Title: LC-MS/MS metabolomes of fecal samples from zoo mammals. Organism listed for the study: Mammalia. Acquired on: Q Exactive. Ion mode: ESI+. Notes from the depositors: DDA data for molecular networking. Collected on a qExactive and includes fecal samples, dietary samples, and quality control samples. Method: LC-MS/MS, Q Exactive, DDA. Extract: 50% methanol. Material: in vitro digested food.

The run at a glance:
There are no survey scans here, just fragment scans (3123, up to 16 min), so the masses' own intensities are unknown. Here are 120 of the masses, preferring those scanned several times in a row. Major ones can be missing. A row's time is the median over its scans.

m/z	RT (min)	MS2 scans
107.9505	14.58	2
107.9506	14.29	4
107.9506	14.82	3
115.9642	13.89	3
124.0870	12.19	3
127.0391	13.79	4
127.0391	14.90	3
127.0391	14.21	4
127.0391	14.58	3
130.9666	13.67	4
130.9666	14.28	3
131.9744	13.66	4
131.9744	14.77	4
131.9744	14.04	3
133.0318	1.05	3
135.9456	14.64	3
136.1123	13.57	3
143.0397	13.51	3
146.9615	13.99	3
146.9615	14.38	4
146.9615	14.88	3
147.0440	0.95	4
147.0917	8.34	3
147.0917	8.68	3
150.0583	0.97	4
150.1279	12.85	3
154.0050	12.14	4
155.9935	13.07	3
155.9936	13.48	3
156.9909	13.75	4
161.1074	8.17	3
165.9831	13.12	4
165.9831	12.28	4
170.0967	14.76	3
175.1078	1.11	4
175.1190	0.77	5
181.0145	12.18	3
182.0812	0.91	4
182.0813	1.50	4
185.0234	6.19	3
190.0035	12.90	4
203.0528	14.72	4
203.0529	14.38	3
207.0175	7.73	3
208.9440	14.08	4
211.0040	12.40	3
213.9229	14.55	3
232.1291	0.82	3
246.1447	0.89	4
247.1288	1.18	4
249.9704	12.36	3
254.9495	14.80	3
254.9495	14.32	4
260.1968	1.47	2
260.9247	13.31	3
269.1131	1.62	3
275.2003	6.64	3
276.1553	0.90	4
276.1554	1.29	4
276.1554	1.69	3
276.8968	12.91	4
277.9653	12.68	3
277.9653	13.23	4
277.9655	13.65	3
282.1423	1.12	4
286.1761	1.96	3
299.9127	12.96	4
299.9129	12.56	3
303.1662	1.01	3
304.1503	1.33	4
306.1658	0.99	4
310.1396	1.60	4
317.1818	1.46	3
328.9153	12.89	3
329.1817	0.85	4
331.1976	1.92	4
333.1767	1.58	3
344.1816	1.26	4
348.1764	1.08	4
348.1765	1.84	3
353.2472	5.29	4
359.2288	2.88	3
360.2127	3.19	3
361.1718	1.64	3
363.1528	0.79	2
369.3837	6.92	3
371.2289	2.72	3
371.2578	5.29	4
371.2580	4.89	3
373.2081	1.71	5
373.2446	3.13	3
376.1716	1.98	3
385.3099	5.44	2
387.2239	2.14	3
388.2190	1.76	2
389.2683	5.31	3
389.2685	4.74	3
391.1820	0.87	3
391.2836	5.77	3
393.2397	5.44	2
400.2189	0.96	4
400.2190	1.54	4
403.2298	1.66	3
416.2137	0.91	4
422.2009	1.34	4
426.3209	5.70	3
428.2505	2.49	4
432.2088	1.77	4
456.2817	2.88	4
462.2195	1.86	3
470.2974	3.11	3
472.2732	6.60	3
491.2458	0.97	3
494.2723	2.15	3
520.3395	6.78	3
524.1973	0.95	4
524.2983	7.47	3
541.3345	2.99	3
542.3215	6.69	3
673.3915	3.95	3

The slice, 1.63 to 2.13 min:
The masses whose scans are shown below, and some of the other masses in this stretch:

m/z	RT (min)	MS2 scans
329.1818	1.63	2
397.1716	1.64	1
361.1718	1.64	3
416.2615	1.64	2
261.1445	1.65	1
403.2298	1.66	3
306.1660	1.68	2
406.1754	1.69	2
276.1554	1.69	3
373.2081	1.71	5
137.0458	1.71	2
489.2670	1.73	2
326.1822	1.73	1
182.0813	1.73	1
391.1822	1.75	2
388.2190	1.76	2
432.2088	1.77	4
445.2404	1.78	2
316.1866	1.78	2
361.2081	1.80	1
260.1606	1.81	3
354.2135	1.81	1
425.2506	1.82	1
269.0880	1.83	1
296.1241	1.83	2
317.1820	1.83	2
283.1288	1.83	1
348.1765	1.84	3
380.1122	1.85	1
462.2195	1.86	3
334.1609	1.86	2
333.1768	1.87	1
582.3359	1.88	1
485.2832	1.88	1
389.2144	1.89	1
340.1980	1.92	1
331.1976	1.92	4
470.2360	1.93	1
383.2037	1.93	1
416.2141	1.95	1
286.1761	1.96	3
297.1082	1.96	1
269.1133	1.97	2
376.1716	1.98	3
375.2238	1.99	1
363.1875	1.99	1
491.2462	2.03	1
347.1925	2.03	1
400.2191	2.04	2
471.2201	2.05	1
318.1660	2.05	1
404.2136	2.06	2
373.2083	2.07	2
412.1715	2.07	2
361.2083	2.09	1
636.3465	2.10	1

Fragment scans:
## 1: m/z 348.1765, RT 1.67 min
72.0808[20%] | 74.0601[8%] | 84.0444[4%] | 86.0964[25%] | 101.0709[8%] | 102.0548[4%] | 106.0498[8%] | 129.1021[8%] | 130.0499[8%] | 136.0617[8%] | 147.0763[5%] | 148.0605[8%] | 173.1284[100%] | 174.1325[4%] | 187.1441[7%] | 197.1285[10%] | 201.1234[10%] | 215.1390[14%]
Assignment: Likely formula C14H25N3O7 ([M+H]+, ion C14H26N3O7+). Class: Polypeptides.
Ranked candidates for C14H25N3O7 [M+H]+: 0.14 Leu-Ser-Glu, CC(C)CC(N)C(=O)NC(CO)C(=O)NC(CCC(=O)O)C(=O)O | 0.86 something else
Annotated peaks: m/z 215.1390 C10H19N2O3+ | m/z 201.1234 C9H17N2O3+ | m/z 197.1285 C10H17N2O2+ | m/z 187.1441 C9H19N2O2+ | m/z 173.1284 C8H17N2O2+ | m/z 148.0605 C5H10NO4+ | m/z 147.0763 C5H11N2O3+ | m/z 130.0499 C5H8NO3+ | m/z 129.1021 C6H13N2O+ | m/z 106.0498 C3H8NO3+ | m/z 102.0548 C4H8NO2+ | m/z 101.0709 C4H9N2O+ | m/z 86.0964 C5H12N+ | m/z 84.0444 C4H6NO+ | m/z 74.0601 C3H8NO+ | m/z 72.0808 C4H10N+

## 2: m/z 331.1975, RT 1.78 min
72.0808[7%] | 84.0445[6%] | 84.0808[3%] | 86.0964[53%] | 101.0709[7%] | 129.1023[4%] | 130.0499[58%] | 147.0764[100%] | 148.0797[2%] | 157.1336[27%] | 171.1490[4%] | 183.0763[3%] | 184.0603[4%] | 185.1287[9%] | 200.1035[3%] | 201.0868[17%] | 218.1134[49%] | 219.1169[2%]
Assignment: Likely formula C14H26N4O5 ([M+H]+, ion C14H27N4O5+). Class: Polypeptides.
Ranked candidates for C14H26N4O5 [M+H]+: 0.25 Ala-Leu-Gln, CC(C)CC(NC(=O)C(C)N)C(=O)NC(CCC(N)=O)C(=O)O | 0.11 Ala-Ile-Gln, CCC(C)C(NC(=O)C(C)N)C(=O)NC(CCC(N)=O)C(=O)O | 0.64 something else
Annotated peaks: m/z 218.1134 C8H16N3O4+ | m/z 201.0868 C8H13N2O4+ | m/z 185.1287 C9H17N2O2+ | m/z 171.1490 C9H19N2O+ | m/z 157.1336 C8H17N2O+ | m/z 147.0764 C5H11N2O3+ | m/z 130.0499 C5H8NO3+ | m/z 129.1023 C6H13N2O+ | m/z 101.0709 C4H9N2O+ | m/z 86.0964 C5H12N+ | m/z 84.0445 C4H6NO+ | m/z 72.0808 C4H10N+

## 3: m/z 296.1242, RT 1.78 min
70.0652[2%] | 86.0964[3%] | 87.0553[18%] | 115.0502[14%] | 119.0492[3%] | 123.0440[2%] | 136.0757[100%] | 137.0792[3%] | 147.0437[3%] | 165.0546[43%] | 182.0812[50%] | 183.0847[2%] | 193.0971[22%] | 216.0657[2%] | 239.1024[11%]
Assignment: Likely Gly-Gly-Tyr, NCC(=O)NCC(=O)NC(Cc1ccc(O)cc1)C(=O)O or a close isomer (C13H17N3O5, [M+H]+).
Annotated peaks: m/z 239.1024 C11H15N2O4+ | m/z 193.0971 C10H13N2O2+ | m/z 182.0812 C9H12NO3+ | m/z 165.0546 C9H9O3+ | m/z 136.0757 C8H10NO+ | m/z 115.0502 C4H7N2O2+ | m/z 87.0553 C3H7N2O+

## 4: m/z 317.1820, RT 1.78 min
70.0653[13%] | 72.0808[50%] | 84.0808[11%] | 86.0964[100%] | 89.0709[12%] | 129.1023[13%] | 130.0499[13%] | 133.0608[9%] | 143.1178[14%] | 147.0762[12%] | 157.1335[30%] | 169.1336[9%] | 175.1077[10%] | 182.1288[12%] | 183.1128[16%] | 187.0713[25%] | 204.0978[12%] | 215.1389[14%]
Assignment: Likely formula C13H24N4O5 ([M+H]+, ion C13H25N4O5+).
Annotated peaks: m/z 215.1389 C10H19N2O3+ | m/z 204.0978 C7H14N3O4+ | m/z 187.0713 C7H11N2O4+ | m/z 183.1128 C9H15N2O2+ | m/z 182.1288 C9H16N3O+ | m/z 175.1077 C7H15N2O3+ | m/z 169.1336 C9H17N2O+ | m/z 157.1335 C8H17N2O+ | m/z 147.0762 C5H11N2O3+ | m/z 143.1178 C7H15N2O+ | m/z 133.0608 C4H9N2O3+ | m/z 130.0499 C5H8NO3+ | m/z 129.1023 C6H13N2O+ | m/z 89.0709 C3H9N2O+ | m/z 86.0964 C5H12N+ | m/z 84.0808 C5H10N+ | m/z 72.0808 C4H10N+ | m/z 70.0653 C4H8N+

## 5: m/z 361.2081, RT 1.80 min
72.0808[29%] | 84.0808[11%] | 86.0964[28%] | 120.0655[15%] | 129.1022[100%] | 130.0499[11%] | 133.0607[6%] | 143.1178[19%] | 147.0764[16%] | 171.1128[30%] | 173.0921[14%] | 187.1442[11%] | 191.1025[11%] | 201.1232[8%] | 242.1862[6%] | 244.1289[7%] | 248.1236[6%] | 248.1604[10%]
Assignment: Likely formula C15H28N4O6 ([M+H]+, ion C15H29N4O6+).
Ranked candidates for C15H28N4O6 [M+H]+: 0.05 CC(NC(=O)C(C)NC(=O)C(N)C(C)C)C(=O)NC(C(=O)O)C(C)O | 0.05 CC(N)C(=O)NC(C(=O)NC(C)C(=O)NC(C(=O)O)C(C)O)C(C)C | 0.05 CC(C)CC(N)C(=O)NCC(=O)NC(C)C(=O)NC(C(=O)O)C(C)O (in silico) | 0.85 something else
Annotated peaks: m/z 248.1604 C10H22N3O4+ | m/z 248.1236 C9H18N3O5+ | m/z 244.1289 C10H18N3O4+ | m/z 242.1862 C12H24N3O2+ | m/z 201.1232 C9H17N2O3+ | m/z 191.1025 C7H15N2O4+ | m/z 187.1442 C9H19N2O2+ | m/z 173.0921 C7H13N2O3+ | m/z 171.1128 C8H15N2O2+ | m/z 147.0764 C5H11N2O3+ | m/z 143.1178 C7H15N2O+ | m/z 133.0607 C4H9N2O3+ | m/z 130.0499 C5H8NO3+ | m/z 129.1022 C6H13N2O+ | m/z 120.0655 C4H10NO3+ | m/z 86.0964 C5H12N+ | m/z 84.0808 C5H10N+ | m/z 72.0808 C4H10N+

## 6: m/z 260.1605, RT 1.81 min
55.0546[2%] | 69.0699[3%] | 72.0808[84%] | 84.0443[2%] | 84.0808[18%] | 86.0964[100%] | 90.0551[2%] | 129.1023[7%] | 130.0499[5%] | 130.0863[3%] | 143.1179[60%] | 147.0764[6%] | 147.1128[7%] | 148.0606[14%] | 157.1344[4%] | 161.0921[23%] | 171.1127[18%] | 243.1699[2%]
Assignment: Ion formula C11H22N3O4+; adduct and structure open. Class: Polypeptides.
Annotated peaks: m/z 171.1127 C8H15N2O2+ | m/z 161.0921 C6H13N2O3+ | m/z 148.0606 C5H10NO4+ | m/z 147.1128 C6H15N2O2+ | m/z 147.0764 C5H11N2O3+ | m/z 143.1179 C7H15N2O+ | m/z 130.0499 C5H8NO3+ | m/z 129.1023 C6H13N2O+ | m/z 86.0964 C5H12N+ | m/z 84.0808 C5H10N+ | m/z 72.0808 C4H10N+

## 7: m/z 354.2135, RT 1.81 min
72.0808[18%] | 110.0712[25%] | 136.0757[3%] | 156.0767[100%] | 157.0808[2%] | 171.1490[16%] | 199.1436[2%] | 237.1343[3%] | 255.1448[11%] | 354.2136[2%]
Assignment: [M+H]+ of C16H27N5O4; a weak lead is CC(C)C(N)C(=O)NC(C(=O)NC(Cc1cnc[nH]1)C(=O)O)C(C)C or something close to it. Class: Polypeptides.
Annotated peaks: m/z 354.2136 C16H28N5O4+ (precursor) | m/z 255.1448 C11H19N4O3+ | m/z 171.1490 C9H19N2O+ | m/z 156.0767 C6H10N3O2+ | m/z 110.0712 C5H8N3+ | m/z 72.0808 C4H10N+

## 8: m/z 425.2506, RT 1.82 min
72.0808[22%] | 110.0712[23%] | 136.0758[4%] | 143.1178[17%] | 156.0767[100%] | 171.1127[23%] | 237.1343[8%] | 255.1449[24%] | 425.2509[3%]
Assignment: Likely formula C19H32N6O5 ([M+H]+, ion C19H33N6O5+). Class: Polypeptides.
Ranked candidates for C19H32N6O5 [M+H]+: 0.10 CC(N)C(=O)NC(C(=O)NC(C(=O)NC(Cc1cnc[nH]1)C(=O)O)C(C)C)C(C)C (in silico) | 0.90 something else
Annotated peaks: m/z 425.2509 C19H33N6O5+ (precursor) | m/z 255.1449 C11H19N4O3+ | m/z 237.1343 C11H17N4O2+ | m/z 171.1127 C8H15N2O2+ | m/z 156.0767 C6H10N3O2+ | m/z 143.1178 C7H15N2O+ | m/z 136.0758 C8H10NO+ | m/z 110.0712 C5H8N3+ | m/z 72.0808 C4H10N+

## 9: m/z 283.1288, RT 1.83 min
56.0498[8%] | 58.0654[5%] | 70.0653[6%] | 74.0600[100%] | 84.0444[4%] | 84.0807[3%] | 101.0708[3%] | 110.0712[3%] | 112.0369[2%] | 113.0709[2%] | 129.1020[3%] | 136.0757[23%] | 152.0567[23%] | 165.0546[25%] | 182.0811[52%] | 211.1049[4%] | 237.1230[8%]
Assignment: Likely Thr-Tyr, CC(O)C(N)C(=O)NC(Cc1ccc(O)cc1)C(=O)O or a close isomer (C13H18N2O5, [M+H]+). Class: Carboxylic acids and derivatives.
Annotated peaks: m/z 237.1230 C12H17N2O3+ | m/z 182.0811 C9H12NO3+ | m/z 165.0546 C9H9O3+ | m/z 136.0757 C8H10NO+ | m/z 84.0444 C4H6NO+ | m/z 74.0600 C3H8NO+ | m/z 70.0653 C4H8N+ | m/z 58.0654 C3H8N+ | m/z 56.0498 C3H6N+

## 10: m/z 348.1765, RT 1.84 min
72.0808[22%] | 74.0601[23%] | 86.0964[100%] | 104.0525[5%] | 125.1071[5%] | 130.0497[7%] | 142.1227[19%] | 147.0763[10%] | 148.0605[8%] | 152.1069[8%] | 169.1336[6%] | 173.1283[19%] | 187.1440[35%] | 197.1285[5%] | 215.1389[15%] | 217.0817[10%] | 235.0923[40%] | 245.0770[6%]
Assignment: Likely formula C14H25N3O7 ([M+H]+, ion C14H26N3O7+). Class: Polypeptides.
Ranked candidates for C14H25N3O7 [M+H]+: 0.10 Ile-Thr-Asp, CCC(C)C(N)C(=O)NC(C(=O)NC(CC(=O)O)C(=O)O)C(C)O | 0.07 Leu-Thr-Asp, CC(C)CC(N)C(=O)NC(C(=O)NC(CC(=O)O)C(=O)O)C(C)O | 0.83 something else
Annotated peaks: m/z 245.0770 C9H13N2O6+ | m/z 235.0923 C8H15N2O6+ | m/z 217.0817 C8H13N2O5+ | m/z 215.1389 C10H19N2O3+ | m/z 197.1285 C10H17N2O2+ | m/z 187.1440 C9H19N2O2+ | m/z 173.1283 C8H17N2O2+ | m/z 169.1336 C9H17N2O+ | m/z 152.1069 C9H14NO+ | m/z 148.0605 C5H10NO4+ | m/z 147.0763 C5H11N2O3+ | m/z 142.1227 C8H16NO+ | m/z 130.0497 C5H8NO3+ | m/z 125.1071 C7H13N2+ | m/z 86.0964 C5H12N+ | m/z 74.0601 C3H8NO+ | m/z 72.0808 C4H10N+

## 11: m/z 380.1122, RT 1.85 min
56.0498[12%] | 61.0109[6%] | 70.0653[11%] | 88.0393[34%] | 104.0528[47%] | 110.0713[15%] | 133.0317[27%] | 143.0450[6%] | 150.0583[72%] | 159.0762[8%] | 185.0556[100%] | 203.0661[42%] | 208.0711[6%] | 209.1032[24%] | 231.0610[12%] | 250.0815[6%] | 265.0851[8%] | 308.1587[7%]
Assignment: [M+H]+ of C13H21N3O8S; a weak lead is Asp-Asp-Met, CSCCC(NC(=O)C(CC(=O)O)NC(=O)C(N)CC(=O)O)C(=O)O or something close to it. Class: Polypeptides.
Annotated peaks: m/z 265.0851 C9H17N2O5S+ | m/z 250.0815 C11H12N3O4+ | m/z 231.0610 C8H11N2O6+ | m/z 208.0711 C9H10N3O3+ | m/z 203.0661 C7H11N2O5+ | m/z 185.0556 C7H9N2O4+ | m/z 159.0762 C6H11N2O3+ | m/z 150.0583 C5H12NO2S+ | m/z 143.0450 C5H7N2O3+ | m/z 133.0317 C5H9O2S+ | m/z 110.0713 C5H8N3+ | m/z 104.0528 C4H10NS+ | m/z 88.0393 C3H6NO2+ | m/z 70.0653 C4H8N+ | m/z 61.0109 C2H5S+ | m/z 56.0498 C3H6N+

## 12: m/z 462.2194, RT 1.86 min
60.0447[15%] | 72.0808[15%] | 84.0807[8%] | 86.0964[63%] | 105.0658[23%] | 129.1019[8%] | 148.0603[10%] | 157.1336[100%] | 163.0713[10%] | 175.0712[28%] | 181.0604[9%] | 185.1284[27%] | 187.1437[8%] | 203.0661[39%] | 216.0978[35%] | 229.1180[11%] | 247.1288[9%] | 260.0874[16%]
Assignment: Likely formula C18H31N5O9 ([M+H]+, ion C18H32N5O9+). Class: Polypeptides.
Ranked candidates for C18H31N5O9 [M+H]+: 0.12 CC(C)CC(NC(=O)C(C)N)C(=O)NC(CC(=O)O)C(=O)NC(CO)C(=O)NCC(=O)O (in silico) | 0.88 something else
Annotated peaks: m/z 260.0874 C9H14N3O6+ | m/z 247.1288 C10H19N2O5+ | m/z 229.1180 C10H17N2O4+ | m/z 216.0978 C8H14N3O4+ | m/z 203.0661 C7H11N2O5+ | m/z 187.1437 C9H19N2O2+ | m/z 185.1284 C9H17N2O2+ | m/z 181.0604 C8H9N2O3+ | m/z 175.0712 C6H11N2O4+ | m/z 163.0713 C5H11N2O4+ | m/z 157.1336 C8H17N2O+ | m/z 148.0603 C5H10NO4+ | m/z 129.1019 C6H13N2O+ | m/z 105.0658 C3H9N2O2+ | m/z 86.0964 C5H12N+ | m/z 84.0807 C5H10N+ | m/z 72.0808 C4H10N+ | m/z 60.0447 C2H6NO+

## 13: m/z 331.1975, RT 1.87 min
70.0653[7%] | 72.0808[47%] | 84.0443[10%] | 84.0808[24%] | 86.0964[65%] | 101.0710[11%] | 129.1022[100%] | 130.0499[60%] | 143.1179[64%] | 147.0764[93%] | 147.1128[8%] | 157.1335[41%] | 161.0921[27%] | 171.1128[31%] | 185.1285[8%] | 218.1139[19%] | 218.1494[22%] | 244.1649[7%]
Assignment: Likely formula C14H26N4O5 ([M+H]+, ion C14H27N4O5+).
Ranked candidates for C14H26N4O5 [M+H]+: 0.10 Ala-Leu-Gln, CC(C)CC(NC(=O)C(C)N)C(=O)NC(CCC(N)=O)C(=O)O | 0.06 Ile-Ala-Gln, CCC(C)C(N)C(=O)NC(C)C(=O)NC(CCC(N)=O)C(=O)O | 0.05 Leu-Ala-Gln, CC(C)CC(N)C(=O)NC(C)C(=O)NC(CCC(N)=O)C(=O)O | 0.05 Ala-Ile-Gln, CCC(C)C(NC(=O)C(C)N)C(=O)NC(CCC(N)=O)C(=O)O | 0.74 something else
Annotated peaks: m/z 244.1649 C11H22N3O3+ | m/z 218.1494 C9H20N3O3+ | m/z 218.1139 C8H16N3O4+ | m/z 185.1285 C9H17N2O2+ | m/z 171.1128 C8H15N2O2+ | m/z 161.0921 C6H13N2O3+ | m/z 157.1335 C8H17N2O+ | m/z 147.1128 C6H15N2O2+ | m/z 147.0764 C5H11N2O3+ | m/z 143.1179 C7H15N2O+ | m/z 130.0499 C5H8NO3+ | m/z 129.1022 C6H13N2O+ | m/z 101.0710 C4H9N2O+ | m/z 86.0964 C5H12N+ | m/z 84.0808 C5H10N+ | m/z 84.0443 C4H6NO+ | m/z 72.0808 C4H10N+ | m/z 70.0653 C4H8N+

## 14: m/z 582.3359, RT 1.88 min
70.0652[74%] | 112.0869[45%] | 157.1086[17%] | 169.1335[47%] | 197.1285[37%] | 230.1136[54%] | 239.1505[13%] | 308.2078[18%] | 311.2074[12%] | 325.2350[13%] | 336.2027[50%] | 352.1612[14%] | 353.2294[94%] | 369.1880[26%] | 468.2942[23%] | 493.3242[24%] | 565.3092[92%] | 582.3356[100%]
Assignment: Tentative composition C25H44N9O7+.
Ranked candidates for C25H43N9O7 [M+H]+: 0.11 CC(C)C(NC(=O)C1CCCN1)C(=O)NC(CCCNC(=N)N)C(=O)N1CCCC1C(=O)NC(CC(N)=O)C(=O)O (in silico) | 0.08 CC(C)C(N)C(=O)N1CCCC1C(=O)NC(CC(=O)O)C(=O)N1CCCC1C(=O)NC(CCCN=C(N)N)C(N)=O | 0.81 something else
Annotated peaks: m/z 582.3356 C25H44N9O7+ (precursor) | m/z 565.3092 C25H41N8O7+ | m/z 493.3242 C23H41N8O4+ | m/z 369.1880 C15H25N6O5+ | m/z 353.2294 C16H29N6O3+ | m/z 352.1612 C15H22N5O5+ | m/z 336.2027 C16H26N5O3+ | m/z 325.2350 C15H29N6O2+ | m/z 311.2074 C15H27N4O3+ | m/z 308.2078 C15H26N5O2+ | m/z 239.1505 C11H19N4O2+ | m/z 230.1136 C9H16N3O4+ | m/z 197.1285 C10H17N2O2+ | m/z 169.1335 C9H17N2O+ | m/z 157.1086 C6H13N4O+ | m/z 112.0869 C5H10N3+ | m/z 70.0652 C4H8N+

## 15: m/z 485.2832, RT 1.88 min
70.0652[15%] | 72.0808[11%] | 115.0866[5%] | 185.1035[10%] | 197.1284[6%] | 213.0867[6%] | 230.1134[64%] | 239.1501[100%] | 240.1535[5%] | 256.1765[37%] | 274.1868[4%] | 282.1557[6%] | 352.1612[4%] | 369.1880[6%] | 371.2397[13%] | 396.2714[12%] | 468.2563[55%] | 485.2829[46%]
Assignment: Tentative composition C20H37N8O6+.
Annotated peaks: m/z 485.2829 C20H37N8O6+ (precursor) | m/z 468.2563 C20H34N7O6+ | m/z 396.2714 C18H34N7O3+ | m/z 371.2397 C16H31N6O4+ | m/z 369.1880 C15H25N6O5+ | m/z 282.1557 C12H20N5O3+ | m/z 256.1765 C11H22N5O2+ | m/z 239.1501 C11H19N4O2+ | m/z 230.1134 C9H16N3O4+ | m/z 213.0867 C9H13N2O4+ | m/z 197.1284 C10H17N2O2+ | m/z 185.1035 C7H13N4O2+ | m/z 115.0866 C5H11N2O+ | m/z 72.0808 C4H10N+ | m/z 70.0652 C4H8N+

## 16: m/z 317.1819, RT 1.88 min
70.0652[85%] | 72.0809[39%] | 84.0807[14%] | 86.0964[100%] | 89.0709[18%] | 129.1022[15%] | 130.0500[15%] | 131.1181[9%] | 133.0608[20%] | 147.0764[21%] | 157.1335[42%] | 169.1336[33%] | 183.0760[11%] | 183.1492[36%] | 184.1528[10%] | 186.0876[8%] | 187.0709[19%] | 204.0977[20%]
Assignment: Likely formula C13H24N4O5 ([M+H]+, ion C13H25N4O5+).
Annotated peaks: m/z 204.0977 C7H14N3O4+ | m/z 187.0709 C7H11N2O4+ | m/z 186.0876 C7H12N3O3+ | m/z 183.1492 C10H19N2O+ | m/z 183.0760 C8H11N2O3+ | m/z 169.1336 C9H17N2O+ | m/z 157.1335 C8H17N2O+ | m/z 147.0764 C5H11N2O3+ | m/z 133.0608 C4H9N2O3+ | m/z 131.1181 C6H15N2O+ | m/z 130.0500 C5H8NO3+ | m/z 129.1022 C6H13N2O+ | m/z 89.0709 C3H9N2O+ | m/z 86.0964 C5H12N+ | m/z 84.0807 C5H10N+ | m/z 72.0809 C4H10N+ | m/z 70.0652 C4H8N+

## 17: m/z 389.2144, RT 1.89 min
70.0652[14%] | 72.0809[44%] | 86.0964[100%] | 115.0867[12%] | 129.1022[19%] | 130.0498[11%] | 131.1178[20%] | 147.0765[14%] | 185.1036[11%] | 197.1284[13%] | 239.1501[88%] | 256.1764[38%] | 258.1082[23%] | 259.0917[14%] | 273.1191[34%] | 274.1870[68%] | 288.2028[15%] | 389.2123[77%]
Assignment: Likely formula C15H28N6O6 ([M+H]+, ion C15H29N6O6+). Class: Polypeptides.
Ranked candidates for C15H28N6O6 [M+H]+: 0.48 Val-Arg-Asp, CC(C)C(N)C(=O)NC(CCCN=C(N)N)C(=O)NC(CC(=O)O)C(=O)O | 0.52 something else
Annotated peaks: m/z 389.2123 C15H29N6O6+ (precursor) | m/z 288.2028 C12H26N5O3+ | m/z 274.1870 C11H24N5O3+ | m/z 273.1191 C10H17N4O5+ | m/z 259.0917 C10H15N2O6+ | m/z 258.1082 C10H16N3O5+ | m/z 256.1764 C11H22N5O2+ | m/z 239.1501 C11H19N4O2+ | m/z 197.1284 C10H17N2O2+ | m/z 185.1036 C7H13N4O2+ | m/z 147.0765 C5H11N2O3+ | m/z 131.1178 C6H15N2O+ | m/z 130.0498 C5H8NO3+ | m/z 129.1022 C6H13N2O+ | m/z 115.0867 C5H11N2O+ | m/z 86.0964 C5H12N+ | m/z 72.0809 C4H10N+ | m/z 70.0652 C4H8N+

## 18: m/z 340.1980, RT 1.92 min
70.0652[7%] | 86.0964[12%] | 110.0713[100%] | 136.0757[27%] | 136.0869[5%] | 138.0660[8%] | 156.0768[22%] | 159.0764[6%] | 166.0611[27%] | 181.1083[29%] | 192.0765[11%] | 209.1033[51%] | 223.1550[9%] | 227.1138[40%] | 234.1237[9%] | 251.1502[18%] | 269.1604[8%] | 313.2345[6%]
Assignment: Likely formula C15H25N5O4 ([M+H]+, ion C15H26N5O4+). Class: Polypeptides.
Ranked candidates for C15H25N5O4 [M+H]+: 0.14 CCC(C)C(NC(=O)C(Cc1cnc[nH]1)NC(=O)C(C)N)C(=O)O | 0.13 CC(C)CC(NC(=O)C(Cc1cnc[nH]1)NC(=O)C(C)N)C(=O)O | 0.73 something else
Annotated peaks: m/z 269.1604 C12H21N4O3+ | m/z 251.1502 C12H19N4O2+ | m/z 234.1237 C12H16N3O2+ | m/z 227.1138 C9H15N4O3+ | m/z 223.1550 C11H19N4O+ | m/z 209.1033 C9H13N4O2+ | m/z 192.0765 C9H10N3O2+ | m/z 181.1083 C8H13N4O+ | m/z 166.0611 C7H8N3O2+ | m/z 159.0764 C6H11N2O3+ | m/z 156.0768 C6H10N3O2+ | m/z 138.0660 C6H8N3O+ | m/z 136.0869 C7H10N3+ | m/z 136.0757 C8H10NO+ | m/z 110.0713 C5H8N3+ | m/z 86.0964 C5H12N+ | m/z 70.0652 C4H8N+

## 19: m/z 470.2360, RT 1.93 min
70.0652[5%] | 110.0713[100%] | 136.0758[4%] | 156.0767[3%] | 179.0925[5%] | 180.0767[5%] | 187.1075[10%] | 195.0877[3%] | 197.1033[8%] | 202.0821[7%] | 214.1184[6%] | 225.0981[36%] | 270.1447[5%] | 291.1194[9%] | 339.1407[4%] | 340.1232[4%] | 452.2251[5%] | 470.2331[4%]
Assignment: Likely formula C19H31N7O7 ([M+H]+, ion C19H32N7O7+). Class: Polypeptides.
Ranked candidates for C19H31N7O7 [M+H]+: 0.07 CCC(C)C(NC(=O)C(CC(N)=O)NC(=O)C(CO)NC(=O)C(N)Cc1cnc[nH]1)C(=O)O (in silico) | 0.04 CC(C)CC(NC(=O)C(CC(N)=O)NC(=O)C(CO)NC(=O)C(N)Cc1cnc[nH]1)C(=O)O (in silico) | 0.89 something else
Annotated peaks: m/z 470.2331 C19H32N7O7+ (precursor) | m/z 452.2251 C19H30N7O6+ | m/z 339.1407 C13H19N6O5+ | m/z 270.1447 C12H20N3O4+ | m/z 225.0981 C9H13N4O3+ | m/z 214.1184 C9H16N3O3+ | m/z 202.0821 C7H12N3O4+ | m/z 197.1033 C8H13N4O2+ | m/z 187.1075 C8H15N2O3+ | m/z 180.0767 C8H10N3O2+ | m/z 179.0925 C8H11N4O+ | m/z 110.0713 C5H8N3+ | m/z 70.0652 C4H8N+

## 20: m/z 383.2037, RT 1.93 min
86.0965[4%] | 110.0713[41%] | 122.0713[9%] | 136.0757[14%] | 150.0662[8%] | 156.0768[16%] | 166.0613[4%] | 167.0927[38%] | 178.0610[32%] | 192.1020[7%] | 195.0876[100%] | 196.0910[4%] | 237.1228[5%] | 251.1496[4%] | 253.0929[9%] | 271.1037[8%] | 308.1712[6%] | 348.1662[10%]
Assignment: Likely formula C16H26N6O5 ([M+H]+, ion C16H27N6O5+). Class: Polypeptides.
Ranked candidates for C16H26N6O5 [M+H]+: 0.22 CC(C)CC(NC(=O)C(Cc1cnc[nH]1)NC(=O)CN)C(=O)NCC(=O)O (in silico) | 0.78 something else
Annotated peaks: m/z 348.1662 C16H22N5O4+ | m/z 308.1712 C14H22N5O3+ | m/z 271.1037 C10H15N4O5+ | m/z 253.0929 C10H13N4O4+ | m/z 251.1496 C12H19N4O2+ | m/z 237.1228 C12H17N2O3+ | m/z 195.0876 C8H11N4O2+ | m/z 192.1020 C11H14NO2+ | m/z 178.0610 C8H8N3O2+ | m/z 167.0927 C7H11N4O+ | m/z 166.0613 C7H8N3O2+ | m/z 156.0768 C6H10N3O2+ | m/z 150.0662 C7H8N3O+ | m/z 136.0757 C8H10NO+ | m/z 122.0713 C6H8N3+ | m/z 110.0713 C5H8N3+ | m/z 86.0965 C5H12N+

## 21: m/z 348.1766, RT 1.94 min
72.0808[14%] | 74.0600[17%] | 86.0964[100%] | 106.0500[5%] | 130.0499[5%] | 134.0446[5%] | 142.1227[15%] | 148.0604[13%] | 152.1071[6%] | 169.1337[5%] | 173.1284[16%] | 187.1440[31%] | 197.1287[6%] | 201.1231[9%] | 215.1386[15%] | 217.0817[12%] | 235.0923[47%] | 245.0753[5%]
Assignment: Likely formula C14H25N3O7 ([M+H]+, ion C14H26N3O7+). Class: Polypeptides.
Ranked candidates for C14H25N3O7 [M+H]+: 0.10 Ile-Thr-Asp, CCC(C)C(N)C(=O)NC(C(=O)NC(CC(=O)O)C(=O)O)C(C)O | 0.07 Leu-Thr-Asp, CC(C)CC(N)C(=O)NC(C(=O)NC(CC(=O)O)C(=O)O)C(C)O | 0.83 something else
Annotated peaks: m/z 235.0923 C8H15N2O6+ | m/z 217.0817 C8H13N2O5+ | m/z 215.1386 C10H19N2O3+ | m/z 201.1231 C9H17N2O3+ | m/z 197.1287 C10H17N2O2+ | m/z 187.1440 C9H19N2O2+ | m/z 173.1284 C8H17N2O2+ | m/z 169.1337 C9H17N2O+ | m/z 152.1071 C9H14NO+ | m/z 148.0604 C5H10NO4+ | m/z 142.1227 C8H16NO+ | m/z 134.0446 C4H8NO4+ | m/z 130.0499 C5H8NO3+ | m/z 106.0500 C3H8NO3+ | m/z 86.0964 C5H12N+ | m/z 74.0600 C3H8NO+ | m/z 72.0808 C4H10N+

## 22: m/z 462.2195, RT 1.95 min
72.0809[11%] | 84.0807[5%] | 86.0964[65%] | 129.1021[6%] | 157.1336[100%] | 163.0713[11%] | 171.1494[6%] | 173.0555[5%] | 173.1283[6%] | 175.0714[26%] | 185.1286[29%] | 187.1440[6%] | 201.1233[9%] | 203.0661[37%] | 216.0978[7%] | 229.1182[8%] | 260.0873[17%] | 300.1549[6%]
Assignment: Likely formula C18H31N5O9 ([M+H]+, ion C18H32N5O9+). Class: Polypeptides.
Ranked candidates for C18H31N5O9 [M+H]+: 0.12 CC(C)CC(NC(=O)C(C)N)C(=O)NC(CC(=O)O)C(=O)NC(CO)C(=O)NCC(=O)O (in silico) | 0.88 something else
Annotated peaks: m/z 300.1549 C13H22N3O5+ | m/z 260.0873 C9H14N3O6+ | m/z 229.1182 C10H17N2O4+ | m/z 216.0978 C8H14N3O4+ | m/z 203.0661 C7H11N2O5+ | m/z 201.1233 C9H17N2O3+ | m/z 187.1440 C9H19N2O2+ | m/z 185.1286 C9H17N2O2+ | m/z 175.0714 C6H11N2O4+ | m/z 173.1283 C8H17N2O2+ | m/z 173.0555 C6H9N2O4+ | m/z 171.1494 C9H19N2O+ | m/z 163.0713 C5H11N2O4+ | m/z 157.1336 C8H17N2O+ | m/z 129.1021 C6H13N2O+ | m/z 86.0964 C5H12N+ | m/z 84.0807 C5H10N+ | m/z 72.0809 C4H10N+

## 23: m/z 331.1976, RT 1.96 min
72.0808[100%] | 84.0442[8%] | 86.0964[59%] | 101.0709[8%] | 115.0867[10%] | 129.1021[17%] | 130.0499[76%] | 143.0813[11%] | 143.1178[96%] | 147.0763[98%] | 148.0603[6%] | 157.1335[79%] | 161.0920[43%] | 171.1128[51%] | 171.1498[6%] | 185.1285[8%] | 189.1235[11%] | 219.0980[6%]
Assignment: Likely formula C14H26N4O5 ([M+H]+, ion C14H27N4O5+).
Ranked candidates for C14H26N4O5 [M+H]+: 0.10 Ala-Leu-Gln, CC(C)CC(NC(=O)C(C)N)C(=O)NC(CCC(N)=O)C(=O)O | 0.06 Ile-Ala-Gln, CCC(C)C(N)C(=O)NC(C)C(=O)NC(CCC(N)=O)C(=O)O | 0.05 Leu-Ala-Gln, CC(C)CC(N)C(=O)NC(C)C(=O)NC(CCC(N)=O)C(=O)O | 0.05 Ala-Ile-Gln, CCC(C)C(NC(=O)C(C)N)C(=O)NC(CCC(N)=O)C(=O)O | 0.74 something else
Annotated peaks: m/z 219.0980 C8H15N2O5+ | m/z 189.1235 C8H17N2O3+ | m/z 185.1285 C9H17N2O2+ | m/z 171.1498 C9H19N2O+ | m/z 171.1128 C8H15N2O2+ | m/z 161.0920 C6H13N2O3+ | m/z 157.1335 C8H17N2O+ | m/z 148.0603 C5H10NO4+ | m/z 147.0763 C5H11N2O3+ | m/z 143.1178 C7H15N2O+ | m/z 143.0813 C6H11N2O2+ | m/z 130.0499 C5H8NO3+ | m/z 129.1021 C6H13N2O+ | m/z 115.0867 C5H11N2O+ | m/z 101.0709 C4H9N2O+ | m/z 86.0964 C5H12N+ | m/z 84.0442 C4H6NO+ | m/z 72.0808 C4H10N+

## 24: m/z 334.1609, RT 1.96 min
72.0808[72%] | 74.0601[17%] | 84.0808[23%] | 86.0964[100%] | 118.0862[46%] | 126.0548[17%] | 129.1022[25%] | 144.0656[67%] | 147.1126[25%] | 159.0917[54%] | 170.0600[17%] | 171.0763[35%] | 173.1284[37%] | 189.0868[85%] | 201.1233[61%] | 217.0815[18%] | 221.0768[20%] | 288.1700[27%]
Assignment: Likely formula C13H23N3O7 ([M+H]+, ion C13H24N3O7+).
Ranked candidates for C13H23N3O7 [M+H]+: 0.07 Asp-Thr-Val, CC(C)C(NC(=O)C(NC(=O)C(N)CC(=O)O)C(C)O)C(=O)O | 0.05 Thr-Asp-Val, CC(C)C(NC(=O)C(CC(=O)O)NC(=O)C(N)C(C)O)C(=O)O | 0.04 Ser-Glu-Val, CC(C)C(NC(=O)C(CCC(=O)O)NC(=O)C(N)CO)C(=O)O | 0.84 something else
Annotated peaks: m/z 221.0768 C7H13N2O6+ | m/z 217.0815 C8H13N2O5+ | m/z 201.1233 C9H17N2O3+ | m/z 189.0868 C7H13N2O4+ | m/z 173.1284 C8H17N2O2+ | m/z 171.0763 C7H11N2O3+ | m/z 170.0600 C11H8NO+ | m/z 159.0917 C10H11N2+ | m/z 147.1126 C6H15N2O2+ | m/z 144.0656 C6H10NO3+ | m/z 129.1022 C6H13N2O+ | m/z 126.0548 C6H8NO2+ | m/z 118.0862 C5H12NO2+ | m/z 86.0964 C5H12N+ | m/z 84.0808 C5H10N+ | m/z 74.0601 C3H8NO+ | m/z 72.0808 C4H10N+

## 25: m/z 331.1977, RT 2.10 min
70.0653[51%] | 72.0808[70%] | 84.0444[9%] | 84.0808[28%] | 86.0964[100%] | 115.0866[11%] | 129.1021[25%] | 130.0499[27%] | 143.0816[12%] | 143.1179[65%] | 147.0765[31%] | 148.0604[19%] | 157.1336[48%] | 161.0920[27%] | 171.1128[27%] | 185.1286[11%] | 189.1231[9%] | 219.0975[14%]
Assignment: Likely formula C14H26N4O5 ([M+H]+, ion C14H27N4O5+).
Annotated peaks: m/z 219.0975 C8H15N2O5+ | m/z 189.1231 C8H17N2O3+ | m/z 185.1286 C9H17N2O2+ | m/z 171.1128 C8H15N2O2+ | m/z 161.0920 C6H13N2O3+ | m/z 157.1336 C8H17N2O+ | m/z 148.0604 C5H10NO4+ | m/z 147.0765 C5H11N2O3+ | m/z 143.1179 C7H15N2O+ | m/z 143.0816 C6H11N2O2+ | m/z 130.0499 C5H8NO3+ | m/z 129.1021 C6H13N2O+ | m/z 115.0866 C5H11N2O+ | m/z 86.0964 C5H12N+ | m/z 84.0808 C5H10N+ | m/z 84.0444 C4H6NO+ | m/z 72.0808 C4H10N+ | m/z 70.0653 C4H8N+

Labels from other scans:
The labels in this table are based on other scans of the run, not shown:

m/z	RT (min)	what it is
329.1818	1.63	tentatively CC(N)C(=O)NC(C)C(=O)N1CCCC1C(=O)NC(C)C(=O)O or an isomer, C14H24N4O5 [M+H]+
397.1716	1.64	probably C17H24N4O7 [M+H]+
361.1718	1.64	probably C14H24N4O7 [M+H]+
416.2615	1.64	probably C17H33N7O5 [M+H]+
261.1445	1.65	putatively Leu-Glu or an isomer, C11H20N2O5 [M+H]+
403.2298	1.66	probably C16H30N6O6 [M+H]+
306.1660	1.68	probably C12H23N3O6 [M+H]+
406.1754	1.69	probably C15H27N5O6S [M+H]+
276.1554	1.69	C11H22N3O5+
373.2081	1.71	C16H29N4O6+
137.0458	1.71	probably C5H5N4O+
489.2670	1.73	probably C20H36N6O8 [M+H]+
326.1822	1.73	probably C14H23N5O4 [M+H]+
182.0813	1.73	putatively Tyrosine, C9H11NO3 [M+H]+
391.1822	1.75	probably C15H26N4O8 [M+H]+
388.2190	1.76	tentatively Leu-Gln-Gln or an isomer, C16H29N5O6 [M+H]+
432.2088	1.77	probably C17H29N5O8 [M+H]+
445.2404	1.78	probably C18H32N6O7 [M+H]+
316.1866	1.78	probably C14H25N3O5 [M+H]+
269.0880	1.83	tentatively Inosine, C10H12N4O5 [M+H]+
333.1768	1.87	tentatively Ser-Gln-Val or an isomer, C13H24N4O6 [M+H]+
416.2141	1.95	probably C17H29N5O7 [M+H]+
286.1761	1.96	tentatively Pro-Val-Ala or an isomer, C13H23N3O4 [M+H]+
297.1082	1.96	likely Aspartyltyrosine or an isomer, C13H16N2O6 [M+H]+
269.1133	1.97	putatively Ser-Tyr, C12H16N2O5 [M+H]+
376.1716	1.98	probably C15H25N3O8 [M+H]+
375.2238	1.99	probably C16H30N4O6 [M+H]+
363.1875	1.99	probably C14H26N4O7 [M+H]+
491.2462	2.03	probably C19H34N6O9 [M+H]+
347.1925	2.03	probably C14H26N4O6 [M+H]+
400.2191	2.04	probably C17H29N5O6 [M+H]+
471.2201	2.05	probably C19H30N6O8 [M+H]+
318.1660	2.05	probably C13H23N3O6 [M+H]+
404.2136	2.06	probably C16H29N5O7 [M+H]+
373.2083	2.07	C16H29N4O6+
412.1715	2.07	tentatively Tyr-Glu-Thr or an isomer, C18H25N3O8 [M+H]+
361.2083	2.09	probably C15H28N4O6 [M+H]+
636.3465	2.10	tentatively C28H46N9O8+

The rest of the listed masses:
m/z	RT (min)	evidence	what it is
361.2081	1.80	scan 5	probably C15H28N4O6 [M+H]+
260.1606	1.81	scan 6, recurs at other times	C11H22N3O4+ (perhaps background, or a peak's tail)
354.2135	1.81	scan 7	tentatively CC(C)C(N)C(=O)NC(C(=O)NC(Cc1cnc[nH]1)C(=O)O)C(C)C or an isomer, C16H27N5O4 [M+H]+
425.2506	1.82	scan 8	probably C19H32N6O5 [M+H]+
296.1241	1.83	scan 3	likely Gly-Gly-Tyr or an isomer, C13H17N3O5 [M+H]+
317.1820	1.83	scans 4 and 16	probably C13H24N4O5 [M+H]+
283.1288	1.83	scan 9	likely Thr-Tyr or an isomer, C13H18N2O5 [M+H]+
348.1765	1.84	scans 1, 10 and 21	probably C14H25N3O7 [M+H]+
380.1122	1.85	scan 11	tentatively Asp-Asp-Met or an isomer, C13H21N3O8S [M+H]+
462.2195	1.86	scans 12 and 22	probably C18H31N5O9 [M+H]+
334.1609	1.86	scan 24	probably C13H23N3O7 [M+H]+
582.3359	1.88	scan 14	tentatively C25H44N9O7+
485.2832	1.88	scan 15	tentatively C20H37N8O6+
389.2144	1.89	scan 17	probably C15H28N6O6 [M+H]+
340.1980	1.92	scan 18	probably C15H25N5O4 [M+H]+
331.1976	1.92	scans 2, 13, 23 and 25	probably C14H26N4O5 [M+H]+
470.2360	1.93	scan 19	probably C19H31N7O7 [M+H]+
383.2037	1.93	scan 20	probably C16H26N6O5 [M+H]+